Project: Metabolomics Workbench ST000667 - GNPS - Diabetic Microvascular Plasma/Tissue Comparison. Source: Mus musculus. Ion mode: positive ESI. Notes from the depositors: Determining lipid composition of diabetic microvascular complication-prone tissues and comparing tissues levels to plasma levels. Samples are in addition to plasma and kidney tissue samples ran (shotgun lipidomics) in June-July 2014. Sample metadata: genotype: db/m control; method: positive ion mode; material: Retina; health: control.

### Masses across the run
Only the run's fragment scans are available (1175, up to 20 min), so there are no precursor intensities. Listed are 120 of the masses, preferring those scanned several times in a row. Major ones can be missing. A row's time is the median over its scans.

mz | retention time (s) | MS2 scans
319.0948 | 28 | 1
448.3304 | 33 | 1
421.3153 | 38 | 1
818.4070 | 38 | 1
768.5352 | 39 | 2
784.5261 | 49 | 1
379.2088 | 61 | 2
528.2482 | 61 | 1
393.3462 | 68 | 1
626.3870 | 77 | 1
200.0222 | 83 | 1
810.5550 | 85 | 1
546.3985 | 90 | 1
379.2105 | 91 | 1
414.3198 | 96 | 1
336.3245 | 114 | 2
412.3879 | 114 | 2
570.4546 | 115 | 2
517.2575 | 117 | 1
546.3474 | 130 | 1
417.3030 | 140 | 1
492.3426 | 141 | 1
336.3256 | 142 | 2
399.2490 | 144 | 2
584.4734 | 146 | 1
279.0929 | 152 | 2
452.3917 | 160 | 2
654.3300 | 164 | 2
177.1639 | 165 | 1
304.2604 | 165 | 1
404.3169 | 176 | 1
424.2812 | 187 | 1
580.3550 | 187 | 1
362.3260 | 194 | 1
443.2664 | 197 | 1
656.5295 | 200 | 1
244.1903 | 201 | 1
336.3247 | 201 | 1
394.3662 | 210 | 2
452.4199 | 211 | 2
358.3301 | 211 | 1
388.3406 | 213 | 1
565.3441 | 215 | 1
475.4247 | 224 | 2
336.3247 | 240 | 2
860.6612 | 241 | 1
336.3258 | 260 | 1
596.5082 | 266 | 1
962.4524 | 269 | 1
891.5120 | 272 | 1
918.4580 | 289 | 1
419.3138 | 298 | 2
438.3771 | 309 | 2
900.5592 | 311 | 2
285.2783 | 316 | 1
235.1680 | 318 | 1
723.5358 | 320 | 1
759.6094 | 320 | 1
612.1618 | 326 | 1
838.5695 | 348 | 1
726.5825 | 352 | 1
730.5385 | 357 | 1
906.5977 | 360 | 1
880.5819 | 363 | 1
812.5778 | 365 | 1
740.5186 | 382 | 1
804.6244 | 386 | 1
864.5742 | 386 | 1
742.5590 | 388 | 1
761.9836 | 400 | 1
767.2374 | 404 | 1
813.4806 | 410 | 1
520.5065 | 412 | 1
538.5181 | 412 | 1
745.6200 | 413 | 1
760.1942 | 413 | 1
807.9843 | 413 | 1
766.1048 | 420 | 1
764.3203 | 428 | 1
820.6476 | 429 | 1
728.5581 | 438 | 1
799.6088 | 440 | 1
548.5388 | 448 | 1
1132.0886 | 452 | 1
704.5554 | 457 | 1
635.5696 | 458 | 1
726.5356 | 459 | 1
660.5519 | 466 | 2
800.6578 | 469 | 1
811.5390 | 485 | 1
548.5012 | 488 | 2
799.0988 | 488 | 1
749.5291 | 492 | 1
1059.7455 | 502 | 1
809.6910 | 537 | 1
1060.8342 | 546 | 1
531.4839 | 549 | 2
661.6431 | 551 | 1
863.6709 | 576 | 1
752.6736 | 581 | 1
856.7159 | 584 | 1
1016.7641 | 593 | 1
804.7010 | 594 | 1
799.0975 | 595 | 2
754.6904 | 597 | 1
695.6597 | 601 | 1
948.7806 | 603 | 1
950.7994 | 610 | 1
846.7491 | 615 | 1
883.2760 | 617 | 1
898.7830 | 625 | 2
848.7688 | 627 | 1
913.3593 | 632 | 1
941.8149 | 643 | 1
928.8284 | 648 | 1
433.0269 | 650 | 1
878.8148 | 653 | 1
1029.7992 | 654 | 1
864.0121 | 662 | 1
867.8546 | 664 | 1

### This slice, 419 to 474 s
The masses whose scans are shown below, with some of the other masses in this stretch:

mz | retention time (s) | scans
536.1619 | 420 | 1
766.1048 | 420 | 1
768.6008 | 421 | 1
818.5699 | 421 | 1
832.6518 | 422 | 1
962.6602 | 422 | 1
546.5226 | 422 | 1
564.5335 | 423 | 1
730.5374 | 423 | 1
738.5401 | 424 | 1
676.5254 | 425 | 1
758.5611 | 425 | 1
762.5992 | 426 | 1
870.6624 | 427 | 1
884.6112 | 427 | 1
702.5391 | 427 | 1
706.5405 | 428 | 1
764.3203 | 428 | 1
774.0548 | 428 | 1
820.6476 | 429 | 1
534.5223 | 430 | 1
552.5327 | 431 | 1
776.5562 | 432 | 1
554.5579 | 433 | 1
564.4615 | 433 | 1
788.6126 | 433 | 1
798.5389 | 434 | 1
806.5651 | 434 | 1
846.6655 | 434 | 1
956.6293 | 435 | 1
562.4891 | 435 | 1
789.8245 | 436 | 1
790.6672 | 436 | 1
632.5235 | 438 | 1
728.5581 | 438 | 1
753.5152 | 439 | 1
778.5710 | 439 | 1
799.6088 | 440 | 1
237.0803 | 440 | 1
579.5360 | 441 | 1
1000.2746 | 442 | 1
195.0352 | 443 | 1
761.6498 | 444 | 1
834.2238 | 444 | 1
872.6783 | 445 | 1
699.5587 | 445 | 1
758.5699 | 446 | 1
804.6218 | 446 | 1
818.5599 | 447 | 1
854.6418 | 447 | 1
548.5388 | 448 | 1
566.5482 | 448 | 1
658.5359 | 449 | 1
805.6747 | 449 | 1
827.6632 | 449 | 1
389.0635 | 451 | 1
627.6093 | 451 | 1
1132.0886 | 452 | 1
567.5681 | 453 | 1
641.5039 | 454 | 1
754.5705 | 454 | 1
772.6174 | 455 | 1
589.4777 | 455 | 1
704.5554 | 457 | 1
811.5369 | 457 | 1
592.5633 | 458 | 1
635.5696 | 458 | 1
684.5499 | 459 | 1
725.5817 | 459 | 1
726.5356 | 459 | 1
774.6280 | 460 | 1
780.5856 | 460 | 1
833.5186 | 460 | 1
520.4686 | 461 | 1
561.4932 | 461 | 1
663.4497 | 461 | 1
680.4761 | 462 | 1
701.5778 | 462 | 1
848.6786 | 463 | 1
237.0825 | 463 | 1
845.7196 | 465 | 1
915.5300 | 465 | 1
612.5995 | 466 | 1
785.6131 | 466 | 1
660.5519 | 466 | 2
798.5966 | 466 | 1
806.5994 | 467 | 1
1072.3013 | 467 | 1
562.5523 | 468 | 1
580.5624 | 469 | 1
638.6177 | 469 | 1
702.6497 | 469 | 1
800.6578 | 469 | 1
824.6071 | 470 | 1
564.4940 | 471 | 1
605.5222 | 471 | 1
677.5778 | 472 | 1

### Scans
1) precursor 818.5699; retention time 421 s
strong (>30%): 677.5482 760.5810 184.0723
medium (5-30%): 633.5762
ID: Tentative composition C47H81NO8P+.

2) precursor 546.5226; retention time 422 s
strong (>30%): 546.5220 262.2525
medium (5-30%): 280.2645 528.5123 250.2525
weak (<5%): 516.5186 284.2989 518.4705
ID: Ion formula C36H68NO2+; adduct and structure open. Likely class: Fatty Acyls.
Annotated peaks:
  m/z 250.2525 C17H32N+
  m/z 262.2525 C18H32N+
  m/z 280.2645 C18H34NO+
  m/z 528.5123 C36H66NO+ loss of H2O
  m/z 546.5220 C36H68NO2+ precursor

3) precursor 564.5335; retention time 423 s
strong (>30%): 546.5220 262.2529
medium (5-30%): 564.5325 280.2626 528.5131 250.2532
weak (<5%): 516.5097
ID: A weak lead: Cer 36:2;O2, C36H69NO3, [M+H]+.
Annotated peaks:
  m/z 250.2532 C17H32N+
  m/z 262.2529 C18H32N+
  m/z 280.2626 C18H34NO+
  m/z 528.5131 C36H66NO+ loss of 2 H2O
  m/z 546.5220 C36H68NO2+ loss of H2O
  m/z 564.5325 C36H70NO3+ precursor

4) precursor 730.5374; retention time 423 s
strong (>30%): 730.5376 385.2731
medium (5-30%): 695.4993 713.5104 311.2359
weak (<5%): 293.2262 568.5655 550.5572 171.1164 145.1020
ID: Level 3: DG 22:6_22:6 | C47H68O5 | [M+NH4]+. Double-bond positions are not determined.
Annotated peaks:
  m/z 293.2262 C22H29+
  m/z 311.2359 C22H31O+
  m/z 385.2731 C25H37O3+
  m/z 695.4993 C47H67O4+ loss of H2O + NH3
  m/z 713.5104 C47H69O5+ loss of NH3
  m/z 730.5376 C47H72NO5+ precursor

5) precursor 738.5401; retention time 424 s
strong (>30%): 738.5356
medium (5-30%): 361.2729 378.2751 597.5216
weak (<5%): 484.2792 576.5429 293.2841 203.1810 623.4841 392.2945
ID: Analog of PE O-36:5; mass difference +14.0157, +CH2. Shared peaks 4, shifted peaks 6. Ion C42H77NO7P+, neutral C42H76NO7P. The formula is firmer than the structure.
Annotated peaks:
  m/z 293.2841 C20H37O+
  m/z 361.2729 C23H37O3+
  m/z 378.2751 C19H41NO4P+
  m/z 484.2792 C25H43NO6P+
  m/z 597.5216 C40H69O3+
  m/z 738.5356 C42H77NO7P+ precursor

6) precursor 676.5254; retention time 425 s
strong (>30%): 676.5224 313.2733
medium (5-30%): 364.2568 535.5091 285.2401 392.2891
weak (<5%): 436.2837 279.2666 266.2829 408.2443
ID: Ion formula C37H75NO7P+; adduct and structure open. Likely class: Glycerophospholipids.
Annotated peaks:
  m/z 313.2733 C19H37O3+
  m/z 436.2837 C21H43NO6P+
  m/z 535.5091 C35H67O3+
  m/z 676.5224 C37H75NO7P+ precursor

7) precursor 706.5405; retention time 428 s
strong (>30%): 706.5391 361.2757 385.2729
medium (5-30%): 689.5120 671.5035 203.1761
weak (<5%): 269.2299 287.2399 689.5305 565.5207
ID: Ion formula C45H72NO5+; adduct and structure open. Likely class: Glycerolipids.
Annotated peaks:
  m/z 385.2729 C25H37O3+
  m/z 671.5035 C45H67O4+ loss of H2O + NH3
  m/z 689.5120 C45H69O5+ loss of NH3
  m/z 706.5391 C45H72NO5+ precursor

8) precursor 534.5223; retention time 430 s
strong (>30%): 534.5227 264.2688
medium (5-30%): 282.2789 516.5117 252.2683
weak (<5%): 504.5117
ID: Ion formula C35H68NO2+; adduct and structure open. Likely class: Sphingolipids.
Annotated peaks:
  m/z 252.2683 C17H34N+
  m/z 264.2688 C18H34N+
  m/z 282.2789 C18H36NO+
  m/z 516.5117 C35H66NO+ loss of H2O
  m/z 534.5227 C35H68NO2+ precursor

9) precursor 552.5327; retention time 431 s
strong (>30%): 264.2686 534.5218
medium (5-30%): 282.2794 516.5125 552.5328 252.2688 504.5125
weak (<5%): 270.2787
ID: Fragments are those of a ceramide. Mass fits Cer 18:1;O2/17:0, C35H69NO3, as [M+H]+.
Annotated peaks:
  m/z 252.2688 C17H34N+
  m/z 264.2686 C18H34N+
  m/z 282.2794 C18H36NO+
  m/z 504.5125 C34H66NO+ loss of CH4O2
  m/z 516.5125 C35H66NO+ loss of 2 H2O
  m/z 534.5218 C35H68NO2+ loss of H2O
  m/z 552.5328 C35H70NO3+ precursor

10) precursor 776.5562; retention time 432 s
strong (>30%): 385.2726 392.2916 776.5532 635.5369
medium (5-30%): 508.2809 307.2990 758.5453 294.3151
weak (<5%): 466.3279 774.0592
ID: A weak lead: PE O-40:7, C45H78NO7P, [M+H]+.
Annotated peaks:
  m/z 294.3151 C20H40N+
  m/z 307.2990 C21H39O+
  m/z 392.2916 C20H43NO4P+
  m/z 508.2809 C27H43NO6P+
  m/z 758.5453 C45H77NO6P+ loss of H2O
  m/z 776.5532 C45H79NO7P+ precursor

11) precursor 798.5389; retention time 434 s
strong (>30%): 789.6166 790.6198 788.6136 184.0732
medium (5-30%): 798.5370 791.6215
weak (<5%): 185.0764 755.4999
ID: Elutes with scan 10, and together they fit one molecule, C45H78NO7P, as [M+H]+ there and [M+Na]+ here. So this ion is probably C45H78NNaO7P+.

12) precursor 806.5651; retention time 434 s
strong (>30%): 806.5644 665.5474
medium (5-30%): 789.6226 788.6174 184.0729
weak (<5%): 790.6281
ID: Level 4: C46H81NO8P+.
Annotated peaks:
  m/z 184.0729 C5H15NO4P+
  m/z 806.5644 C46H81NO8P+ precursor

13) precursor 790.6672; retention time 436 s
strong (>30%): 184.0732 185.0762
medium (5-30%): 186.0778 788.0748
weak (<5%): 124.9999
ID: [M+H]+ of PC O-37:0, C45H92NO7P (rule-based lipid annotation).
Annotated peaks:
  m/z 184.0732 C5H15NO4P+

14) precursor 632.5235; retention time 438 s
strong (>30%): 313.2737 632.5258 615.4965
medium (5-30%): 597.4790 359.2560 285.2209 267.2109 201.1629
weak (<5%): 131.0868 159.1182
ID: Ion formula C39H70NO5+; adduct and structure open. Likely class: Glycerolipids.
Annotated peaks:
  m/z 201.1629 C15H21+
  m/z 267.2109 C20H27+
  m/z 285.2209 C20H29O+
  m/z 313.2737 C19H37O3+
  m/z 359.2560 C23H35O3+
  m/z 615.4965 C39H67O5+ loss of NH3
  m/z 632.5258 C39H70NO5+ precursor

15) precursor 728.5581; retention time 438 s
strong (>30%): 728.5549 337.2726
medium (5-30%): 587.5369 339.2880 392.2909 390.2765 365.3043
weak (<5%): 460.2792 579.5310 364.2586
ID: Likely formula C41H78NO7P ([M+H]+, ion C41H79NO7P+). Likely class: Glycerophospholipids.
Annotated peaks:
  m/z 337.2726 C21H37O3+
  m/z 339.2880 C21H39O3+
  m/z 364.2586 C18H39NO4P+
  m/z 365.3043 C23H41O3+
  m/z 392.2909 C20H43NO4P+
  m/z 460.2792 C23H43NO6P+
  m/z 579.5310 C37H71O4+
  m/z 587.5369 C39H71O3+
  m/z 728.5549 C41H79NO7P+ precursor

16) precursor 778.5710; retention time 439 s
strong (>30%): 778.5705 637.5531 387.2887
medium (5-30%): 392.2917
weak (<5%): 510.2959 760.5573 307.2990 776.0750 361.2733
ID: Ion formula C45H81NO7P+; adduct and structure open. Likely class: Glycerophospholipids.
Annotated peaks:
  m/z 387.2887 C25H39O3+
  m/z 392.2917 C20H43NO4P+
  m/z 510.2959 C27H45NO6P+
  m/z 778.5705 C45H81NO7P+ precursor

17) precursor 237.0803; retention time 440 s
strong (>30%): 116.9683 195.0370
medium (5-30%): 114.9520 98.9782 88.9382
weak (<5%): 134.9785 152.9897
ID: Reads as inorganic or metal-containing ion.

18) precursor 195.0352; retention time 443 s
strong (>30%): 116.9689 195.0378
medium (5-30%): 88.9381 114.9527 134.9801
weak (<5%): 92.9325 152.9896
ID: Reads as inorganic or metal-containing ion.

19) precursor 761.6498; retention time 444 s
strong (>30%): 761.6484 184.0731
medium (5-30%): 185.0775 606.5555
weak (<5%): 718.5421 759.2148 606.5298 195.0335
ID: [M+H]+ of SM 38:0;O2, C43H89N2O6P (rule-based lipid annotation). Only the total of carbons and double bonds is known.
Annotated peaks:
  m/z 184.0731 C5H15NO4P+
  m/z 606.5555 C35H77NO4P+
  m/z 761.6484 C43H90N2O6P+ precursor

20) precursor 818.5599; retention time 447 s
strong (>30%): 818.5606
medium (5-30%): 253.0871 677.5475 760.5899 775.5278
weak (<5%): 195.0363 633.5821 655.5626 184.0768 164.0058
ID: Tentative composition C45H82NNaO8P+.
Annotated peaks:
  m/z 184.0768 C12H10NO+
  m/z 253.0871 C16H13O3+
  m/z 677.5475 C43H74NaO4+
  m/z 775.5278 C43H77NaO8P+ loss of C2H5N
  m/z 818.5606 C45H82NNaO8P+ precursor

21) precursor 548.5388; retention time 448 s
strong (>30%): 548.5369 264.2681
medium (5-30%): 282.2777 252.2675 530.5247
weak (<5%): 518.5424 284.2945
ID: Ion formula C36H70NO2+; adduct and structure open. Likely class: Sphingolipids.
Annotated peaks:
  m/z 252.2675 C17H34N+
  m/z 264.2681 C18H34N+
  m/z 282.2777 C18H36NO+
  m/z 548.5369 C36H70NO2+ precursor

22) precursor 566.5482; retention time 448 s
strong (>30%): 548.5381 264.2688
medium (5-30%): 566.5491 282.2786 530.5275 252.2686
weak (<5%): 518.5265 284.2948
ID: Level 3: Cer 18:1;O2/18:0 | C36H71NO3 | [M+H]+.
Annotated peaks:
  m/z 252.2686 C17H34N+
  m/z 264.2688 C18H34N+
  m/z 282.2786 C18H36NO+
  m/z 530.5275 C36H68NO+ loss of 2 H2O
  m/z 548.5381 C36H70NO2+ loss of H2O
  m/z 566.5491 C36H72NO3+ precursor

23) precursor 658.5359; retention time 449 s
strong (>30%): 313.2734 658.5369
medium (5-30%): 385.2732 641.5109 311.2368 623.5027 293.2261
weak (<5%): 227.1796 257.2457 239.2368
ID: Fragments are those of a diacylglycerol. Mass fits DG 16:0_22:6, C41H68O5, as [M+NH4]+.
Annotated peaks:
  m/z 293.2261 C22H29+
  m/z 311.2368 C22H31O+
  m/z 313.2734 C19H37O3+
  m/z 385.2732 C25H37O3+
  m/z 623.5027 C41H67O4+ loss of H2O + NH3
  m/z 641.5109 C41H69O5+ loss of NH3
  m/z 658.5369 C41H72NO5+ precursor

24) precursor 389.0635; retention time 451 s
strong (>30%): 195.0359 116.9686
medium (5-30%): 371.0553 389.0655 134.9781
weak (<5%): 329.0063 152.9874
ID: Possibly a dimer of the ion at 195.0359. Neutral losses: H2O to 371.0553. No confident formula. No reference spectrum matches.

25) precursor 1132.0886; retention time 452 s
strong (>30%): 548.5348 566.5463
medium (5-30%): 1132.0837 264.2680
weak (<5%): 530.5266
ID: Comes out with scan 22, and the two masses fit one molecule, C36H71NO3, as [M+H]+ there and [2M+H]+ here. So this ion is probably C72H143N2O6+.

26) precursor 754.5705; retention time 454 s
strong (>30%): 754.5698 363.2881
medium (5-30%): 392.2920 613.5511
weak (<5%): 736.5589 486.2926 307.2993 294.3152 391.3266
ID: A weak lead: PE O-38:4, C43H80NO7P, [M+H]+.
Annotated peaks:
  m/z 307.2993 C21H39O+
  m/z 363.2881 C23H39O3+
  m/z 613.5511 C41H73O3+
  m/z 736.5589 C43H79NO6P+ loss of H2O
  m/z 754.5698 C43H81NO7P+ precursor

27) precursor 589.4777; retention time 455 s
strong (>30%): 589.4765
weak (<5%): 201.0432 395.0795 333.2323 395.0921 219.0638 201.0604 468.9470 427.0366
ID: Ion formula C35H66NaO5+; adduct and structure open. Another ion of the same compound would help confirm this.

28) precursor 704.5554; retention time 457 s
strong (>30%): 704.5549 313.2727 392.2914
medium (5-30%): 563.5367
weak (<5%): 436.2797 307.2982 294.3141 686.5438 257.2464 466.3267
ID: Likely formula C39H78NO7P ([M+H]+, ion C39H79NO7P+). Likely class: Glycerophospholipids.
Annotated peaks:
  m/z 294.3141 C20H40N+
  m/z 307.2982 C21H39O+
  m/z 313.2727 C19H37O3+
  m/z 392.2914 C20H43NO4P+
  m/z 436.2797 C21H43NO6P+
  m/z 563.5367 C37H71O3+
  m/z 704.5549 C39H79NO7P+ precursor

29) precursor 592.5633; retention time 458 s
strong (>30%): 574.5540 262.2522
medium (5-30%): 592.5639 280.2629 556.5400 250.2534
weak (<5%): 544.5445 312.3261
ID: A weak lead: Cer 38:2;O2, C38H73NO3, [M+H]+.
Annotated peaks:
  m/z 250.2534 C17H32N+
  m/z 262.2522 C18H32N+
  m/z 280.2629 C18H34NO+
  m/z 574.5540 C38H72NO2+ loss of H2O
  m/z 592.5639 C38H74NO3+ precursor

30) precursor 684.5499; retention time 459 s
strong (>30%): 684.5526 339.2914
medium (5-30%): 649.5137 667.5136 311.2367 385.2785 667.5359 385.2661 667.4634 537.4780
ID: Ion formula C43H74NO5+; adduct and structure open. Likely class: Glycerolipids. This scan alone may not settle the call.
Annotated peaks:
  m/z 311.2367 C22H31O+
  m/z 684.5526 C43H74NO5+ precursor

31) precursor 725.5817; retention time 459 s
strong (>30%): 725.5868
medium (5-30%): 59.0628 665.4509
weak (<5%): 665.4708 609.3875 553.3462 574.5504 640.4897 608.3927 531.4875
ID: Tentative composition C45H77N2O5+. Another ion of the same compound would help confirm this.

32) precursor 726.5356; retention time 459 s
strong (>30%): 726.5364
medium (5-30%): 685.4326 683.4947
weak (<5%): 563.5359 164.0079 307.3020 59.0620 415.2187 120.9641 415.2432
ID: Comes out with scan 28, and together they fit one molecule, C39H78NO7P, as [M+H]+ there and [M+Na]+ here. That would make the ion C39H78NNaO7P+.

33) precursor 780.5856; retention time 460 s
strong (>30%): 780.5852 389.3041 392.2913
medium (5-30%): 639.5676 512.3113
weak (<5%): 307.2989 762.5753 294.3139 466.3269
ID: A weak lead: PE O-40:5, C45H82NO7P, [M+H]+.
Annotated peaks:
  m/z 307.2989 C21H39O+
  m/z 389.3041 C25H41O3+
  m/z 392.2913 C20H43NO4P+
  m/z 512.3113 C27H47NO6P+
  m/z 639.5676 C43H75O3+
  m/z 780.5852 C45H83NO7P+ precursor

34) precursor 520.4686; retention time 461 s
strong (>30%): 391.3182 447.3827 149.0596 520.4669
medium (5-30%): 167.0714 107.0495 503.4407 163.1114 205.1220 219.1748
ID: [M+NH4]+ of C33H58O3; a weak lead is hexadecyl 3-(3,5-ditert-butyl-4-hydroxyphenyl)propanoate, CCCCCCCCCCCCCCCCOC(=O)CCc1cc(C(C)(C)C)c(O)c(C(C)(C)C)c1 or something close to it. Likely class: Fatty Acyls.
Annotated peaks:
  m/z 107.0495 C7H7O+
  m/z 149.0596 C9H9O2+
  m/z 163.1114 C11H15O+
  m/z 167.0714 C9H11O3+
  m/z 205.1220 C13H17O2+
  m/z 219.1748 C15H23O+
  m/z 391.3182 C25H43O3+
  m/z 447.3827 C29H51O3+ loss of C4H11N
  m/z 520.4669 C33H62NO3+ precursor

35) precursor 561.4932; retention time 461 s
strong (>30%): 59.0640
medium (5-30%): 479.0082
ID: Tentative composition C35H65N2O3+. Another ion of the same compound would help confirm this.

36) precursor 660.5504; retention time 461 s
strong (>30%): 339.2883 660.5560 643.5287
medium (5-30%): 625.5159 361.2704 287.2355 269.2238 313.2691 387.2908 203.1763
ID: diacylglycerol; DG 18:1_20:4; C41H70O5; [M+NH4]+.
Annotated peaks:
  m/z 287.2355 C20H31O+
  m/z 339.2883 C21H39O3+
  m/z 387.2908 C25H39O3+
  m/z 625.5159 C41H69O4+ loss of H2O + NH3
  m/z 643.5287 C41H71O5+ loss of NH3
  m/z 660.5560 C41H74NO5+ precursor

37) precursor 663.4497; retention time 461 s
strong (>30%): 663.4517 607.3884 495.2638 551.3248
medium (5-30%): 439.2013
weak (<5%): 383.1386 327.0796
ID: Level 2: Tris(2,4-di-tert-butylphenyl)phosphate | C42H63O4P | [M+H]+ | O=P(Oc1ccc(C(C)(C)C)cc1C(C)(C)C)(Oc1ccc(C(C)(C)C)cc1C(C)(C)C)Oc1ccc(C(C)(C)C)cc1C(C)(C)C. Belongs to Organic acids and derivatives > Organic phosphoric acids and derivatives.
Annotated peaks:
  m/z 383.1386 C22H24O4P+
  m/z 439.2013 C26H32O4P+
  m/z 495.2638 C30H40O4P+
  m/z 551.3248 C34H48O4P+
  m/z 607.3884 C38H56O4P+ loss of C4H8
  m/z 663.4517 C42H64O4P+ precursor

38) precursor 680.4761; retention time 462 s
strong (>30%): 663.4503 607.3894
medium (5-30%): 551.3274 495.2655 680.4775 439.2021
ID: Elutes with scan 37, and together they fit one molecule, C42H63O4P, as [M+H]+ there and [M+NH4]+ here. Likely Tris(2,4-di-tert-butylphenyl)phosphate, CC(C)(C)c1ccc(OP(=O)(Oc2ccc(C(C)(C)C)cc2C(C)(C)C)Oc2ccc(C(C)(C)C)cc2C(C)(C)C)c(C(C)(C)C)c1 or a close isomer (C42H63O4P, [M+NH4]+). Likely class: Organic phosphoric acids and derivatives.
Annotated peaks:
  m/z 439.2021 C26H32O4P+
  m/z 495.2655 C30H40O4P+
  m/z 551.3274 C34H48O4P+
  m/z 607.3894 C38H56O4P+ loss of C4H11N
  m/z 663.4503 C42H64O4P+ loss of NH3
  m/z 680.4775 C42H67NO4P+ precursor
Possible structures for C42H63O4P [M+NH4]+ (probability):
  36% Tris(2,4-di-tert-butylphenyl)phosphate, CC(C)(C)c1ccc(OP(=O)(Oc2ccc(C(C)(C)C)cc2C(C)(C)C)Oc2ccc(C(C)(C)C)cc2C(C)(C)C)c(C(C)(C)C)c1
  4% tris(3,5-ditert-butylphenyl) phosphate, CC(C)(C)c1cc(OP(=O)(Oc2cc(C(C)(C)C)cc(C(C)(C)C)c2)Oc2cc(C(C)(C)C)cc(C(C)(C)C)c2)cc(C(C)(C)C)c1
  60% none of these

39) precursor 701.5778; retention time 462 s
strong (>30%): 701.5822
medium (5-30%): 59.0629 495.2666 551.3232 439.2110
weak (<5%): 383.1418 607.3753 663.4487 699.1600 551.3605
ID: Tentative composition C43H77N2O5+. Another ion of the same compound would help confirm this.

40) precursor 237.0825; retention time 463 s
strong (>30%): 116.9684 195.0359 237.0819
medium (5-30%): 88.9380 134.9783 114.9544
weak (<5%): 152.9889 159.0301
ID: Reads as inorganic or metal-containing ion.

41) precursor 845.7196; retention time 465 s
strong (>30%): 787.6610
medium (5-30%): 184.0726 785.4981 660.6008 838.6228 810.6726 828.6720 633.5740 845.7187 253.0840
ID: A weak lead: HexCer 42:1;O3, C48H93NO9, [M+NH4]+.
Annotated peaks:
  m/z 253.0840 C16H13O3+
  m/z 633.5740 C36H77N2O6+
  m/z 787.6610 C46H91O9+ loss of C2H6N2
  m/z 845.7187 C48H97N2O9+ precursor

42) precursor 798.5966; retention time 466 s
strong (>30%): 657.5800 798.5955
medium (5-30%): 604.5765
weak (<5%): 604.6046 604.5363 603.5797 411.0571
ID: phosphatidylethanolamine; PE 40:3; C45H84NO8P; [M+H]+.
Annotated peaks:
  m/z 604.5765 C36H79NO3P+
  m/z 657.5800 C43H77O4+
  m/z 798.5955 C45H85NO8P+ precursor

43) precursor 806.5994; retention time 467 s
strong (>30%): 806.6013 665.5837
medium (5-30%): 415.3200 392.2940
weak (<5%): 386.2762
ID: Ion formula C47H85NO7P+; adduct and structure open.

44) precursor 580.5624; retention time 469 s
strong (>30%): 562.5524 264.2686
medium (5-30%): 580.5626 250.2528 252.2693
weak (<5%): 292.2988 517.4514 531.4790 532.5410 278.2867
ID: A weak lead: Cer 37:1;O2, C37H73NO3, [M+H]+.
Annotated peaks:
  m/z 250.2528 C17H32N+
  m/z 252.2693 C17H34N+
  m/z 264.2686 C18H34N+
  m/z 292.2988 C20H38N+
  m/z 562.5524 C37H72NO2+ loss of H2O
  m/z 580.5626 C37H74NO3+ precursor

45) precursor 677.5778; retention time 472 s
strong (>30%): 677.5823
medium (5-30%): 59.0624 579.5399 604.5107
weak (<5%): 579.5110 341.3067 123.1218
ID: Tentative composition C41H77N2O5+. Another ion of the same compound would help confirm this.

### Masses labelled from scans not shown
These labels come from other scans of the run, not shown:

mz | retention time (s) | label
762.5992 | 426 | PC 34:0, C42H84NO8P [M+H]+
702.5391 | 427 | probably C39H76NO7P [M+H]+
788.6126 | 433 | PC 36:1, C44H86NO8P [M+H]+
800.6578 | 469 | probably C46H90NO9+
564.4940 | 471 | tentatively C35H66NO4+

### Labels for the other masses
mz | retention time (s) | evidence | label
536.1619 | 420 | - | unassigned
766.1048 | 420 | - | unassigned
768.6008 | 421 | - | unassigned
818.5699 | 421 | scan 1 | tentatively C47H81NO8P+
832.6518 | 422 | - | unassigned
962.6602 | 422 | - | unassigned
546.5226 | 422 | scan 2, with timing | probably [M+H-H2O]+ of the molecule that gives 564.5335 (tentatively Cer 36:2;O2)
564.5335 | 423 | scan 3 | tentatively Cer 36:2;O2, C36H69NO3 [M+H]+
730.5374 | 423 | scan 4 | DG 22:6_22:6, C47H68O5 [M+NH4]+
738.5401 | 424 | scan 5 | C42H77NO7P+
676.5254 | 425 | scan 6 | C37H75NO7P+
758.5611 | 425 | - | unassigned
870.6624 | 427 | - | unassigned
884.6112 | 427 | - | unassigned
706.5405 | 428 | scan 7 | C45H72NO5+
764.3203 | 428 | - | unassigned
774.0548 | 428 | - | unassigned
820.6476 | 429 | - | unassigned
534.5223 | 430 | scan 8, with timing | probably [M+H-H2O]+ of the molecule that gives 552.5327 (Cer 18:1;O2/17:0)
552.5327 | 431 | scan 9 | Cer 18:1;O2/17:0, C35H69NO3 [M+H]+
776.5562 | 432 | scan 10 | tentatively PE O-40:7, C45H78NO7P [M+H]+
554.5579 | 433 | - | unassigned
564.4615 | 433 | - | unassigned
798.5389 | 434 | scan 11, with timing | probably [M+Na]+ of the molecule that gives 776.5562 (tentatively PE O-40:7)
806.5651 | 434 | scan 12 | C46H81NO8P+
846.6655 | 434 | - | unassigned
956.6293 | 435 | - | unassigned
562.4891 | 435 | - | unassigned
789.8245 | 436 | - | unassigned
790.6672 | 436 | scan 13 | PC O-37:0, C45H92NO7P [M+H]+
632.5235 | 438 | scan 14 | C39H70NO5+
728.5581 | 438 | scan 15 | probably C41H78NO7P [M+H]+
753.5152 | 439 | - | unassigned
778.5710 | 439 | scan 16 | C45H81NO7P+
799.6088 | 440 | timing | probably [M+K]+ of the molecule that gives 761.6498 (SM 38:0;O2)
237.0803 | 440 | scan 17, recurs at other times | probably an inorganic or metal-containing ion (perhaps background, or a peak's tail)
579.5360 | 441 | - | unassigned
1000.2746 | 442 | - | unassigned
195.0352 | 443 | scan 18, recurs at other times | probably an inorganic or metal-containing ion (perhaps background, or a peak's tail)
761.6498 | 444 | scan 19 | SM 38:0;O2, C43H89N2O6P [M+H]+
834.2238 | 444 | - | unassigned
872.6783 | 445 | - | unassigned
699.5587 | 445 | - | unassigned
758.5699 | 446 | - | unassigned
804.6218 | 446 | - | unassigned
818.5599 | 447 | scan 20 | tentatively C45H82NNaO8P+
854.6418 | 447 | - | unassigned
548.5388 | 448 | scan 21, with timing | probably [M+H-H2O]+ of the molecule that gives 566.5482 (Cer 18:1;O2/18:0)
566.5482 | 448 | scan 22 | Cer 18:1;O2/18:0, C36H71NO3 [M+H]+
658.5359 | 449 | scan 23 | DG 16:0_22:6, C41H68O5 [M+NH4]+
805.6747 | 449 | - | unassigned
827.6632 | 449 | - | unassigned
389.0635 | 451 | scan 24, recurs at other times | unassigned (perhaps background, or a peak's tail)
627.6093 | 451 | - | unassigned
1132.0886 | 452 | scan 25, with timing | probably [2M+H]+ of the molecule that gives 566.5482 (Cer 18:1;O2/18:0)
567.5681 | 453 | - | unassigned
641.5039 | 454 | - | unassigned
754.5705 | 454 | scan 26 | tentatively PE O-38:4, C43H80NO7P [M+H]+
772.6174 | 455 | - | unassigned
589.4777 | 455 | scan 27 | probably C35H66NaO5+
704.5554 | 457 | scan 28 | probably C39H78NO7P [M+H]+
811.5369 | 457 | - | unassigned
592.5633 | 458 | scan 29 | tentatively Cer 38:2;O2, C38H73NO3 [M+H]+
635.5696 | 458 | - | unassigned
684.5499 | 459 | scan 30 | probably C43H74NO5+
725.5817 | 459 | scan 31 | tentatively C45H77N2O5+
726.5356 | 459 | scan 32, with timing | probably [M+Na]+ of the molecule that gives 704.5554 (C39H78NO7P)
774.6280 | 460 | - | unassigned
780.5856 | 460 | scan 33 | tentatively PE O-40:5, C45H82NO7P [M+H]+
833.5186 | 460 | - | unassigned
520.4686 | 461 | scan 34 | tentatively hexadecyl 3-(3,5-ditert-butyl-4-hydroxyphenyl)propanoate or an isomer, C33H58O3 [M+NH4]+, usually a lab contaminant
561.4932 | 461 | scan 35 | tentatively C35H65N2O3+
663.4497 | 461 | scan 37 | putatively Tris(2,4-di-tert-butylphenyl)phosphate, C42H63O4P [M+H]+, usually a lab contaminant
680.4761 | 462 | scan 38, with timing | probably [M+NH4]+ of the molecule that gives 663.4497 (putatively Tris(2,4-di-tert-butylphenyl)phosphate), usually a lab contaminant
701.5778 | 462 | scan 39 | tentatively C43H77N2O5+
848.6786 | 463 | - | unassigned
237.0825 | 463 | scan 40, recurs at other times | probably an inorganic or metal-containing ion (perhaps background, or a peak's tail)
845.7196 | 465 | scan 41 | tentatively HexCer 42:1;O3, C48H93NO9 [M+NH4]+
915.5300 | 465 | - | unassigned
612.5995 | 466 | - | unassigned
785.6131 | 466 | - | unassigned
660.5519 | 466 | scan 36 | DG 18:1_20:4, C41H70O5 [M+NH4]+
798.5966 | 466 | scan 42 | PE 40:3, C45H84NO8P [M+H]+
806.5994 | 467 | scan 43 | probably C47H85NO7P+
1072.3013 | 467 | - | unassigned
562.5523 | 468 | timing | probably [M+H-H2O]+ of the molecule that gives 580.5624 (tentatively Cer 37:1;O2)
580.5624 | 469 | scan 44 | tentatively Cer 37:1;O2, C37H73NO3 [M+H]+
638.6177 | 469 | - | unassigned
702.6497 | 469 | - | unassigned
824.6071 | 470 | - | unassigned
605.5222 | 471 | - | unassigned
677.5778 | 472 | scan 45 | tentatively C41H77N2O5+

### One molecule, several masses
- At 423 s, 2 masses probably come from one molecule, tentatively Cer 36:2;O2 (C36H69NO3): 564.5335 [M+H]+ and 546.5226 [M+H-H2O]+.
- At 431 s, 2 masses probably come from one molecule, Cer 18:1;O2/17:0 (C35H69NO3): 552.5327 [M+H]+ and 534.5223 [M+H-H2O]+.
- At 432 s, 2 masses probably come from one molecule, tentatively PE O-40:7 (C45H78NO7P): 776.5562 [M+H]+ and 798.5389 [M+Na]+.
- At 444 s, 2 masses probably come from one molecule, SM 38:0;O2 (C43H89N2O6P): 761.6498 [M+H]+ and 799.6088 [M+K]+.
- At 448 s, 3 masses probably come from one molecule, Cer 18:1;O2/18:0 (C36H71NO3): 566.5482 [M+H]+, 548.5388 [M+H-H2O]+ and 1132.0886 [2M+H]+.
- At 457 s, 2 masses probably come from one molecule, C39H78NO7P: 704.5554 [M+H]+ and 726.5356 [M+Na]+.
- At 461 s, 2 masses probably come from one molecule, putatively Tris(2,4-di-tert-butylphenyl)phosphate (C42H63O4P), usually a lab contaminant: 663.4497 [M+H]+ and 680.4761 [M+NH4]+.
- At 469 s, 2 masses probably come from one molecule, tentatively Cer 37:1;O2 (C37H73NO3): 580.5624 [M+H]+ and 562.5523 [M+H-H2O]+.